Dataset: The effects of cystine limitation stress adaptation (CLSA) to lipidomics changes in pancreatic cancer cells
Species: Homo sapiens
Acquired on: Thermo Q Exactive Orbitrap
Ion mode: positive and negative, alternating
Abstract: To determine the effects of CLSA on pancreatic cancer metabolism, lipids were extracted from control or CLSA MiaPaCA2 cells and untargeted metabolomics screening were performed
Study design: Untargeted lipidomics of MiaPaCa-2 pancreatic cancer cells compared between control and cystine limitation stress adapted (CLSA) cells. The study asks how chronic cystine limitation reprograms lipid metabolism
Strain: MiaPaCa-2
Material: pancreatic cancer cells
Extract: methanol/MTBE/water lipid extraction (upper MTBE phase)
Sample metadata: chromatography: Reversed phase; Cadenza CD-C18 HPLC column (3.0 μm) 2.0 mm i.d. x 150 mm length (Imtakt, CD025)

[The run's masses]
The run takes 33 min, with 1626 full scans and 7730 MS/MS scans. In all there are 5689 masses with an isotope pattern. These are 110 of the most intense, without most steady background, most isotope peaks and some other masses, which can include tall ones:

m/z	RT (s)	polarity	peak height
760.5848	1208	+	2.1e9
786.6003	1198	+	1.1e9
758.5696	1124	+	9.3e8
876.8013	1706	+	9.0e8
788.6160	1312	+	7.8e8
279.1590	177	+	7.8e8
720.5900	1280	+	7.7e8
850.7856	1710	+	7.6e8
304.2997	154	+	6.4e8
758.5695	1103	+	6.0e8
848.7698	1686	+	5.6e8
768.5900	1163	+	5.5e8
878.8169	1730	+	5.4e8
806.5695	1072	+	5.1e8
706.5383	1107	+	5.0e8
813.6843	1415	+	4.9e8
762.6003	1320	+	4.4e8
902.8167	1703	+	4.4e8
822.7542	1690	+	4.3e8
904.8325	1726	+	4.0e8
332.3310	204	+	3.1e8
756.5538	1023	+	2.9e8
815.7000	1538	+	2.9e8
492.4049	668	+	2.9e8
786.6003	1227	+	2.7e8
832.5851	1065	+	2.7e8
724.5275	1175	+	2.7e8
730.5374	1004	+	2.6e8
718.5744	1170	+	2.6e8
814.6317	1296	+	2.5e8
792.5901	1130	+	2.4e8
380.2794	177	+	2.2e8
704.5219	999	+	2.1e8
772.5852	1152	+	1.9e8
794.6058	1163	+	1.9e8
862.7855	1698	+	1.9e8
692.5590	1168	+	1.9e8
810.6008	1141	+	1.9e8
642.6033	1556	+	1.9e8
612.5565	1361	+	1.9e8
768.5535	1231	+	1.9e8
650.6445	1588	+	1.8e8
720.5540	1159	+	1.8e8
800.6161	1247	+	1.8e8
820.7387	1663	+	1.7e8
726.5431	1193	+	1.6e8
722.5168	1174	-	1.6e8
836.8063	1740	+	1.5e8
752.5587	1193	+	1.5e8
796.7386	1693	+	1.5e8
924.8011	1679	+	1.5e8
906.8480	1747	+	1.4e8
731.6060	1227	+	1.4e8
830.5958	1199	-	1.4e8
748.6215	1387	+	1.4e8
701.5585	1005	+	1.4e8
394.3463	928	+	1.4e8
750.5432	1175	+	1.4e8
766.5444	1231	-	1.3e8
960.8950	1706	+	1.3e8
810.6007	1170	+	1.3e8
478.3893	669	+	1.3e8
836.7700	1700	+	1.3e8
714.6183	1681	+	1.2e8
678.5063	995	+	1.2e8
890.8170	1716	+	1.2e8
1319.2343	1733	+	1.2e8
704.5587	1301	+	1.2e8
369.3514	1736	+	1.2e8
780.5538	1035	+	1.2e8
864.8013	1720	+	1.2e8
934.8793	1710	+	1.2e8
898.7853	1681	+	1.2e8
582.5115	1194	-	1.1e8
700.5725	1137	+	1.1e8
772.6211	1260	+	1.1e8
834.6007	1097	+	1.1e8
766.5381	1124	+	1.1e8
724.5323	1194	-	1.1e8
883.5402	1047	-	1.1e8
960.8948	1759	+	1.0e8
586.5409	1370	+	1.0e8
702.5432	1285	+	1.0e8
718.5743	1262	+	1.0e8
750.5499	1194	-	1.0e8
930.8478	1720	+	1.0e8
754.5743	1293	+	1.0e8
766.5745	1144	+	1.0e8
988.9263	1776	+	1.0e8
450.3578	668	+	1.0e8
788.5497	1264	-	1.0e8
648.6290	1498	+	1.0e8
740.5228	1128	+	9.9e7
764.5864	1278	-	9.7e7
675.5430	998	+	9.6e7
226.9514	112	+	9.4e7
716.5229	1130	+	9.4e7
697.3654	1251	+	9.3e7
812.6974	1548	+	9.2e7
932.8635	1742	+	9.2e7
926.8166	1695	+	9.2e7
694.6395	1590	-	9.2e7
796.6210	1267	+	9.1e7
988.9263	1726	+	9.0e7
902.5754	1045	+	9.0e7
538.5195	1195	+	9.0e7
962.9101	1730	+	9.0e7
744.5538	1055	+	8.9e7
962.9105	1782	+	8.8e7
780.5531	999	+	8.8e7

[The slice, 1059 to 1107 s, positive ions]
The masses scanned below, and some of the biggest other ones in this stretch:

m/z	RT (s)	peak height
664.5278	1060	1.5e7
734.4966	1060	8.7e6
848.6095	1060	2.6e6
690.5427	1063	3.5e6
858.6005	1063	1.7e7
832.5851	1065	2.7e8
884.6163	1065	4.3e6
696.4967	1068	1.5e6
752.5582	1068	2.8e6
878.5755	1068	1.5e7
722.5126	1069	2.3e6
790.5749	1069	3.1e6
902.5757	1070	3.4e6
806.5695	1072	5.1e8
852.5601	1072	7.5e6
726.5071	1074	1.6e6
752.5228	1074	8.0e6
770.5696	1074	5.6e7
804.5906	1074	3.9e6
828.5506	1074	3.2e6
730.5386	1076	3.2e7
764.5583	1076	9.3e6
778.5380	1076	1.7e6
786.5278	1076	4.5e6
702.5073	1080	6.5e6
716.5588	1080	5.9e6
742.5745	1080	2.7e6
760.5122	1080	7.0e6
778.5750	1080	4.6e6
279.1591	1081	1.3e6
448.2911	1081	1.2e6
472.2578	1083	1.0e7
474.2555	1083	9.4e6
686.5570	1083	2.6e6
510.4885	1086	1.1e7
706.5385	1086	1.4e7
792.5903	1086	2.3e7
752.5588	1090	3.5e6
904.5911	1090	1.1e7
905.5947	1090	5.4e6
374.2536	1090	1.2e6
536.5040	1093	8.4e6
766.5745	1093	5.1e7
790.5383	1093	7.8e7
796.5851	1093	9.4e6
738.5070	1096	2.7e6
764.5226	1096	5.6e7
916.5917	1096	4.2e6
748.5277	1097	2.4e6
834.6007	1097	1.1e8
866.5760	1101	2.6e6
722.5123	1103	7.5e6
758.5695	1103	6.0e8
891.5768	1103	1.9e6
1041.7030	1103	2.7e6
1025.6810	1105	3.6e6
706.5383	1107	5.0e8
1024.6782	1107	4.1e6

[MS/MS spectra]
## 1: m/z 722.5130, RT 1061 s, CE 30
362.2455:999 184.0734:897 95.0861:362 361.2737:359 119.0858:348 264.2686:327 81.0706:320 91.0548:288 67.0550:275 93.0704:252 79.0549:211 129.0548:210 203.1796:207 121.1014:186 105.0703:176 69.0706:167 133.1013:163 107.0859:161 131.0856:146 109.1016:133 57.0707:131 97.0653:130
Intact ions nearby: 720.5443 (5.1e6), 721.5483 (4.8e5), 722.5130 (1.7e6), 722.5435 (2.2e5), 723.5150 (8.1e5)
The ion is C41H73NO7P+. Likely class: Glycerophospholipids.
Peak assignments: 362.2455 = C18H37NO4P+ | 361.2737 = C23H37O3+ | 264.2686 = C18H34N+ | 203.1796 = C15H23+ | 184.0734 = C5H15NO4P+ | 133.1013 = C10H13+ | 131.0856 = C10H11+ | 129.0548 = C6H9O3+ | 121.1014 = C9H13+ | 119.0858 = C9H11+ | 109.1016 = C8H13+ | 107.0859 = C8H11+ | 105.0703 = C8H9+ | 97.0653 = C6H9O+ | 95.0861 = C7H11+ | 93.0704 = C7H9+ | 91.0548 = C7H7+ | 81.0706 = C6H9+ | 79.0549 = C6H7+ | 69.0706 = C5H9+ | 67.0550 = C5H7+ | 57.0707 = C4H9+

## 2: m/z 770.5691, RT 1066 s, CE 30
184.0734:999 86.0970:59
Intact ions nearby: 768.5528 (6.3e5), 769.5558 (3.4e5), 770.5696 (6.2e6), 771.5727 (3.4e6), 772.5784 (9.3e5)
C43H81NO8P+; most likely C43H80NO8P as [M+H]+. No structure assigned.
Peak assignments: 184.0734 = C5H15NO4P+ | 86.0970 = C5H12N+

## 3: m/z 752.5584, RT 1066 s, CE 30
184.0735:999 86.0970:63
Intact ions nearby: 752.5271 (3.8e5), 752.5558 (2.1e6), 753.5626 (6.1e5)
The ion is C43H79NO7P+. Likely class: Glycerophospholipids.
Peak assignments: 184.0735 = C5H15NO4P+ | 86.0970 = C5H12N+

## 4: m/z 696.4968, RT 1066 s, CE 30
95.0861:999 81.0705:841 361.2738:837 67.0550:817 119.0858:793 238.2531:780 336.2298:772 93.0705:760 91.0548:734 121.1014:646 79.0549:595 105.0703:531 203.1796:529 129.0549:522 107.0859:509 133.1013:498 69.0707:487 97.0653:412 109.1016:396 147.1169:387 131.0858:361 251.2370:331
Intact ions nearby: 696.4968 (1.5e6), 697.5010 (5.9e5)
The ion is C39H71NO7P+.
Peak assignments: 361.2738 = C23H37O3+ | 336.2298 = C16H35NO4P+ | 251.2370 = C17H31O+ | 238.2531 = C16H32N+ | 203.1796 = C15H23+ | 147.1169 = C11H15+ | 133.1013 = C10H13+ | 131.0858 = C10H11+ | 129.0549 = C6H9O3+ | 121.1014 = C9H13+ | 119.0858 = C9H11+ | 109.1016 = C8H13+ | 107.0859 = C8H11+ | 105.0703 = C8H9+ | 97.0653 = C6H9O+ | 95.0861 = C7H11+ | 93.0705 = C7H9+ | 91.0548 = C7H7+ | 81.0705 = C6H9+ | 79.0549 = C6H7+ | 69.0707 = C5H9+ | 67.0550 = C5H7+

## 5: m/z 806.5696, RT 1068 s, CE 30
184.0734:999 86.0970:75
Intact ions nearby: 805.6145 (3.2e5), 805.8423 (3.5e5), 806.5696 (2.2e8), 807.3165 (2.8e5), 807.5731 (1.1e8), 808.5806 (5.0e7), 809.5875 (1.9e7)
phosphatidylcholine; PC 38:6; C46H80NO8P; [M+H]+. Only the total of carbons and double bonds is known.
Peak assignments: 184.0734 = C5H15NO4P+ | 86.0970 = C5H12N+

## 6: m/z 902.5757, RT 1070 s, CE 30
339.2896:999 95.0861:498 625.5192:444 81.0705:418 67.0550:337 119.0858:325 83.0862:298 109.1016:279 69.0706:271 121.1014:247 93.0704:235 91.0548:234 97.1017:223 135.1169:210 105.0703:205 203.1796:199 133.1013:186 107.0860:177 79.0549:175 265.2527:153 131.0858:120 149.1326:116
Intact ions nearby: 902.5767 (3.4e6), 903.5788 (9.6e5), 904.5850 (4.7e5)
[M+NH4]+ of PI 38:5, C47H81O13P (rule-based lipid annotation). Sum composition; the individual chains are not resolved.
Peak assignments: 339.2896 = C21H39O3+ | 265.2527 = C18H33O+ | 203.1796 = C15H23+ | 149.1326 = C11H17+ | 135.1169 = C10H15+ | 133.1013 = C10H13+ | 131.0858 = C10H11+ | 121.1014 = C9H13+ | 119.0858 = C9H11+ | 109.1016 = C8H13+ | 107.0860 = C8H11+ | 105.0703 = C8H9+ | 97.1017 = C7H13+ | 95.0861 = C7H11+ | 93.0704 = C7H9+ | 91.0548 = C7H7+ | 83.0862 = C6H11+ | 81.0705 = C6H9+ | 79.0549 = C6H7+ | 69.0706 = C5H9+ | 67.0550 = C5H7+

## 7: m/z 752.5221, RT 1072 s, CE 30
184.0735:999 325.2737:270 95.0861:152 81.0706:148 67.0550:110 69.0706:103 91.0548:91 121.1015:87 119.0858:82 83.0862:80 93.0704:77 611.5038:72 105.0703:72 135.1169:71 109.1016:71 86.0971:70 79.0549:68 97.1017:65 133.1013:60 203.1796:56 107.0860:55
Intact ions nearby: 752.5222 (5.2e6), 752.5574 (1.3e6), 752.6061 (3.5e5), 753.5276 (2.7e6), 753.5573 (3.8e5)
The ion is C42H75NO8P+.
Peak assignments: 611.5038 = C40H67O4+ (C2H8NO4P lost) | 325.2737 = C20H37O3+ | 203.1796 = C15H23+ | 184.0735 = C5H15NO4P+ | 135.1169 = C10H15+ | 133.1013 = C10H13+ | 121.1015 = C9H13+ | 119.0858 = C9H11+ | 109.1016 = C8H13+ | 107.0860 = C8H11+ | 105.0703 = C8H9+ | 97.1017 = C7H13+ | 95.0861 = C7H11+ | 93.0704 = C7H9+ | 91.0548 = C7H7+ | 86.0971 = C5H12N+ | 83.0862 = C6H11+ | 81.0706 = C6H9+ | 79.0549 = C6H7+ | 69.0706 = C5H9+ | 67.0550 = C5H7+

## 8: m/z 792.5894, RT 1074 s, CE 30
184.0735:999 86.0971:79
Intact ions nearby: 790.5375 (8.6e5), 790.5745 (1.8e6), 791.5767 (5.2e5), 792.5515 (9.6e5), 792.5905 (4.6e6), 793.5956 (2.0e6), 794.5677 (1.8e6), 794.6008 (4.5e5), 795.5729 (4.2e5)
[M+H]+ of PC O-38:6, C46H82NO7P.
Peak assignments: 184.0735 = C5H15NO4P+ | 86.0971 = C5H12N+

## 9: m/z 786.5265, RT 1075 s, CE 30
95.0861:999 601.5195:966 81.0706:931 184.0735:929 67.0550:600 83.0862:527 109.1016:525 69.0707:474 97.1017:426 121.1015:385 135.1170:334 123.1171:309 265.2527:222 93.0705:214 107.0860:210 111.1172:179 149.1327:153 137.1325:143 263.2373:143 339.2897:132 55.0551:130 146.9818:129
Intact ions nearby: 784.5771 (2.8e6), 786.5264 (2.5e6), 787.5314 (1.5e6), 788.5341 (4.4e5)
C42H77NO10P+; most likely C42H76NO10P as [M+H]+. No structure assigned. Likely class: Glycerophospholipids.
Peak assignments: 601.5195 = C39H69O4+ (C3H8NO6P lost) | 339.2897 = C21H39O3+ | 265.2527 = C18H33O+ | 263.2373 = C18H31O+ | 184.0735 = C5H15NO4P+ | 149.1327 = C11H17+ | 137.1325 = C10H17+ | 135.1170 = C10H15+ | 123.1171 = C9H15+ | 121.1015 = C9H13+ | 111.1172 = C8H15+ | 109.1016 = C8H13+ | 107.0860 = C8H11+ | 97.1017 = C7H13+ | 95.0861 = C7H11+ | 93.0705 = C7H9+ | 83.0862 = C6H11+ | 81.0706 = C6H9+ | 69.0707 = C5H9+ | 67.0550 = C5H7+ | 55.0551 = C4H7+

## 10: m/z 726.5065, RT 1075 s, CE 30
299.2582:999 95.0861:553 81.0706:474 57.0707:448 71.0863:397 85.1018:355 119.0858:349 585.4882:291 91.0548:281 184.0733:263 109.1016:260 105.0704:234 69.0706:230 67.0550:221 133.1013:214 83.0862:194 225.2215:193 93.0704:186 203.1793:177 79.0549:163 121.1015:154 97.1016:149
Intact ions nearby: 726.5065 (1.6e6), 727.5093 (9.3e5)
The ion is C40H73NO8P+. Likely class: Glycerophospholipids.
Peak assignments: 585.4882 = C38H65O4+ (C2H8NO4P lost) | 299.2582 = C18H35O3+ | 225.2215 = C15H29O+ | 203.1793 = C15H23+ | 184.0733 = C5H15NO4P+ | 133.1013 = C10H13+ | 121.1015 = C9H13+ | 119.0858 = C9H11+ | 109.1016 = C8H13+ | 105.0704 = C8H9+ | 97.1016 = C7H13+ | 95.0861 = C7H11+ | 93.0704 = C7H9+ | 91.0548 = C7H7+ | 85.1018 = C6H13+ | 83.0862 = C6H11+ | 81.0706 = C6H9+ | 79.0549 = C6H7+ | 71.0863 = C5H11+ | 69.0706 = C5H9+ | 67.0550 = C5H7+ | 57.0707 = C4H9+

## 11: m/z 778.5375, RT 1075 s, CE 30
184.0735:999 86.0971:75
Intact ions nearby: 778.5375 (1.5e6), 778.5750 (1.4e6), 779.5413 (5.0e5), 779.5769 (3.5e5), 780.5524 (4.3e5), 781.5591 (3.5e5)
C44H77NO8P+; most likely C44H76NO8P as [M+H]+. No structure assigned.
Peak assignments: 184.0735 = C5H15NO4P+ | 86.0971 = C5H12N+

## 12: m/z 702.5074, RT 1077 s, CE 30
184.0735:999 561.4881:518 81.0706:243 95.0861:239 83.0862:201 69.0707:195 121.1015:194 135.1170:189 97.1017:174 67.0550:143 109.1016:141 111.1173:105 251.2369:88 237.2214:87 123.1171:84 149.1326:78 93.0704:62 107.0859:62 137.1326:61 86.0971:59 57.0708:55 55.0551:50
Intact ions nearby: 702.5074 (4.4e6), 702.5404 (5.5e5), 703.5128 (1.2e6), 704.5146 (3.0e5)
The ion is C38H73NO8P+.
Peak assignments: 561.4881 = C36H65O4+ (C2H8NO4P lost) | 251.2369 = C17H31O+ | 237.2214 = C16H29O+ | 184.0735 = C5H15NO4P+ | 149.1326 = C11H17+ | 137.1326 = C10H17+ | 135.1170 = C10H15+ | 123.1171 = C9H15+ | 121.1015 = C9H13+ | 111.1173 = C8H15+ | 109.1016 = C8H13+ | 107.0859 = C8H11+ | 97.1017 = C7H13+ | 95.0861 = C7H11+ | 93.0704 = C7H9+ | 86.0971 = C5H12N+ | 83.0862 = C6H11+ | 81.0706 = C6H9+ | 69.0707 = C5H9+ | 67.0550 = C5H7+ | 57.0708 = C4H9+ | 55.0551 = C4H7+

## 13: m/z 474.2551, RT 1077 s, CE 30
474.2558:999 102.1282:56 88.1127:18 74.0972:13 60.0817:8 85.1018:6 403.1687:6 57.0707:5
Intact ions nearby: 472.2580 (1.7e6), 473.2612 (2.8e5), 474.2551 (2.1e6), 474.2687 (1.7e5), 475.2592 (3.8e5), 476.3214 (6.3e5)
Candidate ion formulas, none certain: C19H40NO12+ 0.77. If C19H40NO12+: assigned product ions: 85.1018 C6H13+, 57.0707 C4H9+.

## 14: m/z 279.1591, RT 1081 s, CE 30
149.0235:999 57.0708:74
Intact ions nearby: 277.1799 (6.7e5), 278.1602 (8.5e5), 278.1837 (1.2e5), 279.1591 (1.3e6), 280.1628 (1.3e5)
C16H23O4+; most likely C16H22O4 as [M+H]+. No structure assigned. Likely class: Benzene and substituted derivatives.
Peak assignments: 149.0235 = C8H5O3+ (C8H18O lost) | 57.0708 = C4H9+

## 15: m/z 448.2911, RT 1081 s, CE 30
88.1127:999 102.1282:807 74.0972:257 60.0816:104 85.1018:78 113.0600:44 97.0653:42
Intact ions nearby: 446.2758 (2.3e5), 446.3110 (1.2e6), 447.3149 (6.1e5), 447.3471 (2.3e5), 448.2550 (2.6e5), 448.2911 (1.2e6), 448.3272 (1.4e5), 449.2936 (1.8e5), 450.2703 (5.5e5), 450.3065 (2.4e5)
Candidate ion formulas, none certain: C22H42NO8+ 0.86. If C22H42NO8+: assigned product ions: 113.0600 C6H9O2+, 97.0653 C6H9O+, 85.1018 C6H13+.

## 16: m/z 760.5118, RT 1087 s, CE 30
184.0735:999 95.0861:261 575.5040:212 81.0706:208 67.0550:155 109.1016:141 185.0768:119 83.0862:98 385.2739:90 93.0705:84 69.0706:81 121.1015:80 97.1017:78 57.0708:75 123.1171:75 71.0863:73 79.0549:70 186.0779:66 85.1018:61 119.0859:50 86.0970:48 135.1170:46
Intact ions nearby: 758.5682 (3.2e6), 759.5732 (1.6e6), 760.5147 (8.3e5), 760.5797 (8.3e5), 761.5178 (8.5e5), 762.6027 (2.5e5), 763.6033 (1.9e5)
Fragments with one fitting formula: 123.1171 C9H15+, 121.1015 C9H13+, 109.1016 C8H13+, 97.1017 C7H13+, 95.0861 C7H11+, 93.0705 C7H9+, 85.1018 C6H13+, 83.0862 C6H11+, 81.0706 C6H9+, 79.0549 C6H7+, 71.0863 C5H11+, 69.0706 C5H9+, 67.0550 C5H7+.

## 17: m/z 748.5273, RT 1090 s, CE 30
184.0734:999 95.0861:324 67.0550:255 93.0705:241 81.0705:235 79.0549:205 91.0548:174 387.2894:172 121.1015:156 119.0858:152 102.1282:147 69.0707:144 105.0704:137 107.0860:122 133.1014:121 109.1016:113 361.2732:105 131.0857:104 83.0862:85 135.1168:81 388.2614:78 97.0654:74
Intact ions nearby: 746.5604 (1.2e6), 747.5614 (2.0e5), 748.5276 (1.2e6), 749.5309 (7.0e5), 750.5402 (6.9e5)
Best ion formula, uncertain: C43H75NO7P+.
Peak assignments: 388.2614 = C20H39NO4P+ | 387.2894 = C25H39O3+ | 361.2732 = C23H37O3+ | 184.0734 = C5H15NO4P+ | 135.1168 = C10H15+ | 133.1014 = C10H13+ | 131.0857 = C10H11+ | 121.1015 = C9H13+ | 119.0858 = C9H11+ | 109.1016 = C8H13+ | 107.0860 = C8H11+ | 105.0704 = C8H9+ | 102.1282 = C6H16N+ | 97.0654 = C6H9O+ | 95.0861 = C7H11+ | 93.0705 = C7H9+ | 91.0548 = C7H7+ | 83.0862 = C6H11+ | 81.0705 = C6H9+ | 79.0549 = C6H7+ | 69.0707 = C5H9+ | 67.0550 = C5H7+

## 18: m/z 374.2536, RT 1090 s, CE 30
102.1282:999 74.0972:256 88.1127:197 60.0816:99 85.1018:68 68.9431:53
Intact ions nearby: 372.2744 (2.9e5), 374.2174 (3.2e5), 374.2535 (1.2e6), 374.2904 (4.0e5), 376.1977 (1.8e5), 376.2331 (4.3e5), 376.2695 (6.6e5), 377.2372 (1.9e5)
Best ion formula, uncertain: C19H36NO6+.
Peak assignments: 102.1282 = C6H16N+ | 88.1127 = C5H14N+ | 85.1018 = C6H13+ | 74.0972 = C4H12N+ | 60.0816 = C3H10N+

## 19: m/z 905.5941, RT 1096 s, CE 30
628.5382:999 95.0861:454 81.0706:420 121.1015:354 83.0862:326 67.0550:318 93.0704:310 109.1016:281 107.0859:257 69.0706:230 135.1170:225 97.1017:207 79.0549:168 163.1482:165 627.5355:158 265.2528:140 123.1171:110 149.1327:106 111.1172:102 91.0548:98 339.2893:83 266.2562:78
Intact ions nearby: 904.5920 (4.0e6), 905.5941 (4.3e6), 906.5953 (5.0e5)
Fragments with one fitting formula: 163.1482 C12H19+, 149.1327 C11H17+, 135.1170 C10H15+, 123.1171 C9H15+, 121.1015 C9H13+, 111.1172 C8H15+, 109.1016 C8H13+, 107.0859 C8H11+, 97.1017 C7H13+, 95.0861 C7H11+, 93.0704 C7H9+, 91.0548 C7H7+, 83.0862 C6H11+, 81.0706 C6H9+, 79.0549 C6H7+, 69.0706 C5H9+, 67.0550 C5H7+.

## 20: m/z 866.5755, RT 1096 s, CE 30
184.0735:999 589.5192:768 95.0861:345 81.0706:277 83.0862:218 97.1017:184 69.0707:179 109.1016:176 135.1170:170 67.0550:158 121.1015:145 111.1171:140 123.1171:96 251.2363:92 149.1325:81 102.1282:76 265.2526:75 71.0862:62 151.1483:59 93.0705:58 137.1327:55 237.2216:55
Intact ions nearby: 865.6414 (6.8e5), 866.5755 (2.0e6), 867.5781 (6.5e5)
Best ion formula, uncertain: C44H85NO13P+. Likely class: Glycerophospholipids.
Peak assignments: 589.5192 = C38H69O4+ | 265.2526 = C18H33O+ | 251.2363 = C17H31O+ | 237.2216 = C16H29O+ | 184.0735 = C5H15NO4P+ | 151.1483 = C11H19+ | 149.1325 = C11H17+ | 137.1327 = C10H17+ | 135.1170 = C10H15+ | 123.1171 = C9H15+ | 121.1015 = C9H13+ | 111.1171 = C8H15+ | 109.1016 = C8H13+ | 97.1017 = C7H13+ | 95.0861 = C7H11+ | 93.0705 = C7H9+ | 83.0862 = C6H11+ | 81.0706 = C6H9+ | 71.0862 = C5H11+ | 69.0707 = C5H9+ | 67.0550 = C5H7+

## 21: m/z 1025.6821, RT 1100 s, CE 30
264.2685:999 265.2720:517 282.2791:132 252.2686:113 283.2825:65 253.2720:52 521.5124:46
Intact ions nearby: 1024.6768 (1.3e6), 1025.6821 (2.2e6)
Tentatively CCCCCCCCCCCCCCCCCCCCCCCC=CC(O)C(COC1OC(CO)C(OC2OC(CO)C(OC3OC(CO)C(O)C(O)C3O)C(O)C2O)C(O)C1O)NC(=O)CCCCC or a related isomer (C52H97NO18, [M+H]+). Likely class: Sphingolipids. What was isolated is the M+1 isotope of that ion.

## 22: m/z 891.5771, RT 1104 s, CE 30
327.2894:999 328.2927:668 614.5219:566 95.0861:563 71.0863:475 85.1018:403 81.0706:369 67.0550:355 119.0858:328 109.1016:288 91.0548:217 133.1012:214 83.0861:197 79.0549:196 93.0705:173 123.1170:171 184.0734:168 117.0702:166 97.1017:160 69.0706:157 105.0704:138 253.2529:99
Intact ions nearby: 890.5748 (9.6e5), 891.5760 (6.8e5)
Fragments with one fitting formula: 133.1012 C10H13+, 123.1170 C9H15+, 119.0858 C9H11+, 117.0702 C9H9+, 109.1016 C8H13+, 105.0704 C8H9+, 97.1017 C7H13+, 95.0861 C7H11+, 93.0705 C7H9+, 91.0548 C7H7+, 85.1018 C6H13+, 83.0861 C6H11+, 81.0706 C6H9+, 79.0549 C6H7+, 71.0863 C5H11+, 69.0706 C5H9+, 67.0550 C5H7+. Commonly read as 91.0548 (benzyl or tropylium), though other structures fit.

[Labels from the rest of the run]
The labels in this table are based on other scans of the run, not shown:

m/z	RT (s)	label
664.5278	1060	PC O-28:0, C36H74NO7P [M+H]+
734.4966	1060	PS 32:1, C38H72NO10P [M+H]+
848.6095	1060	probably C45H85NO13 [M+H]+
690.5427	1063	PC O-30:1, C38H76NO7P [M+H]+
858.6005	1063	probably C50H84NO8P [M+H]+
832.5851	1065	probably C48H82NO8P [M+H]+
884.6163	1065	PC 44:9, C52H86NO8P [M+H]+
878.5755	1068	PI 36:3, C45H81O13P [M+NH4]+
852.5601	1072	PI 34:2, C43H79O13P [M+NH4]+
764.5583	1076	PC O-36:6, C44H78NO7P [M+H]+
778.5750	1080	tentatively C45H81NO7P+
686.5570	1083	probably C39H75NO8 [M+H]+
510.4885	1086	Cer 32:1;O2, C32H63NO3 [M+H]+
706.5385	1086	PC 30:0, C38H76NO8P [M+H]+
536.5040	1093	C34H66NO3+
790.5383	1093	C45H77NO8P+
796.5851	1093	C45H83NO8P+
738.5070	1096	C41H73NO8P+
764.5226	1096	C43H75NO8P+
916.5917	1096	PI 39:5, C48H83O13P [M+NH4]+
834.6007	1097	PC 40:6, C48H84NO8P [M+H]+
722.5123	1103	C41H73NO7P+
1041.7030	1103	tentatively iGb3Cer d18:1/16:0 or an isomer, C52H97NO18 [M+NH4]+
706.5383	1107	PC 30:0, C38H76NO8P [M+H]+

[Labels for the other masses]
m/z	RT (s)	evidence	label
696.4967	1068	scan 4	C39H71NO7P+
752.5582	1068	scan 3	C43H79NO7P+
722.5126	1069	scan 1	C41H73NO7P+
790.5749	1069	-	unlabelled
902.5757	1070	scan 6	PI 38:5, C47H81O13P [M+NH4]+
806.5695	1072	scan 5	PC 38:6, C46H80NO8P [M+H]+
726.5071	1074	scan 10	C40H73NO8P+
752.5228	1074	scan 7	C42H75NO8P+
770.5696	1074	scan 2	probably C43H80NO8P [M+H]+
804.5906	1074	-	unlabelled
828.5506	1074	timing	probably [M+Na]+ of the molecule that gives 806.5695 (PC 38:6)
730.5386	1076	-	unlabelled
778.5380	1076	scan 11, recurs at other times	probably C44H76NO8P [M+H]+ (perhaps background, or a peak's tail)
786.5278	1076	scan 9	probably C42H76NO10P [M+H]+
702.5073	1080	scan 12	C38H73NO8P+
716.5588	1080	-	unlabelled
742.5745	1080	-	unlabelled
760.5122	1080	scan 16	unlabelled
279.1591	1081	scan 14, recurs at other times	probably C16H22O4 [M+H]+ (perhaps background, or a peak's tail)
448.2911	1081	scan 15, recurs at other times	unlabelled (perhaps background, or a peak's tail)
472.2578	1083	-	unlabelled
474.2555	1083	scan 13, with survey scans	probably an isotope peak of 472.2578
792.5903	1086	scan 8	PC O-38:6, C46H82NO7P [M+H]+
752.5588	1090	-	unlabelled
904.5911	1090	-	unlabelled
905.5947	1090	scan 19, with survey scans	probably an isotope peak of 904.5911
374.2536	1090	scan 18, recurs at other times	tentatively C19H36NO6+ (perhaps background, or a peak's tail)
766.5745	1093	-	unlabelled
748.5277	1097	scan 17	tentatively C43H75NO7P+
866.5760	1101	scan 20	tentatively C44H85NO13P+
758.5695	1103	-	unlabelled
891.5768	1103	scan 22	unlabelled
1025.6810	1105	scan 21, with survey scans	probably an isotope peak of 1024.6782
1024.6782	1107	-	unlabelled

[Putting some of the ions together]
- At 1072 s, 2 masses probably come from one molecule, PC 38:6 (C46H80NO8P): 806.5695 [M+H]+ and 828.5506 [M+Na]+.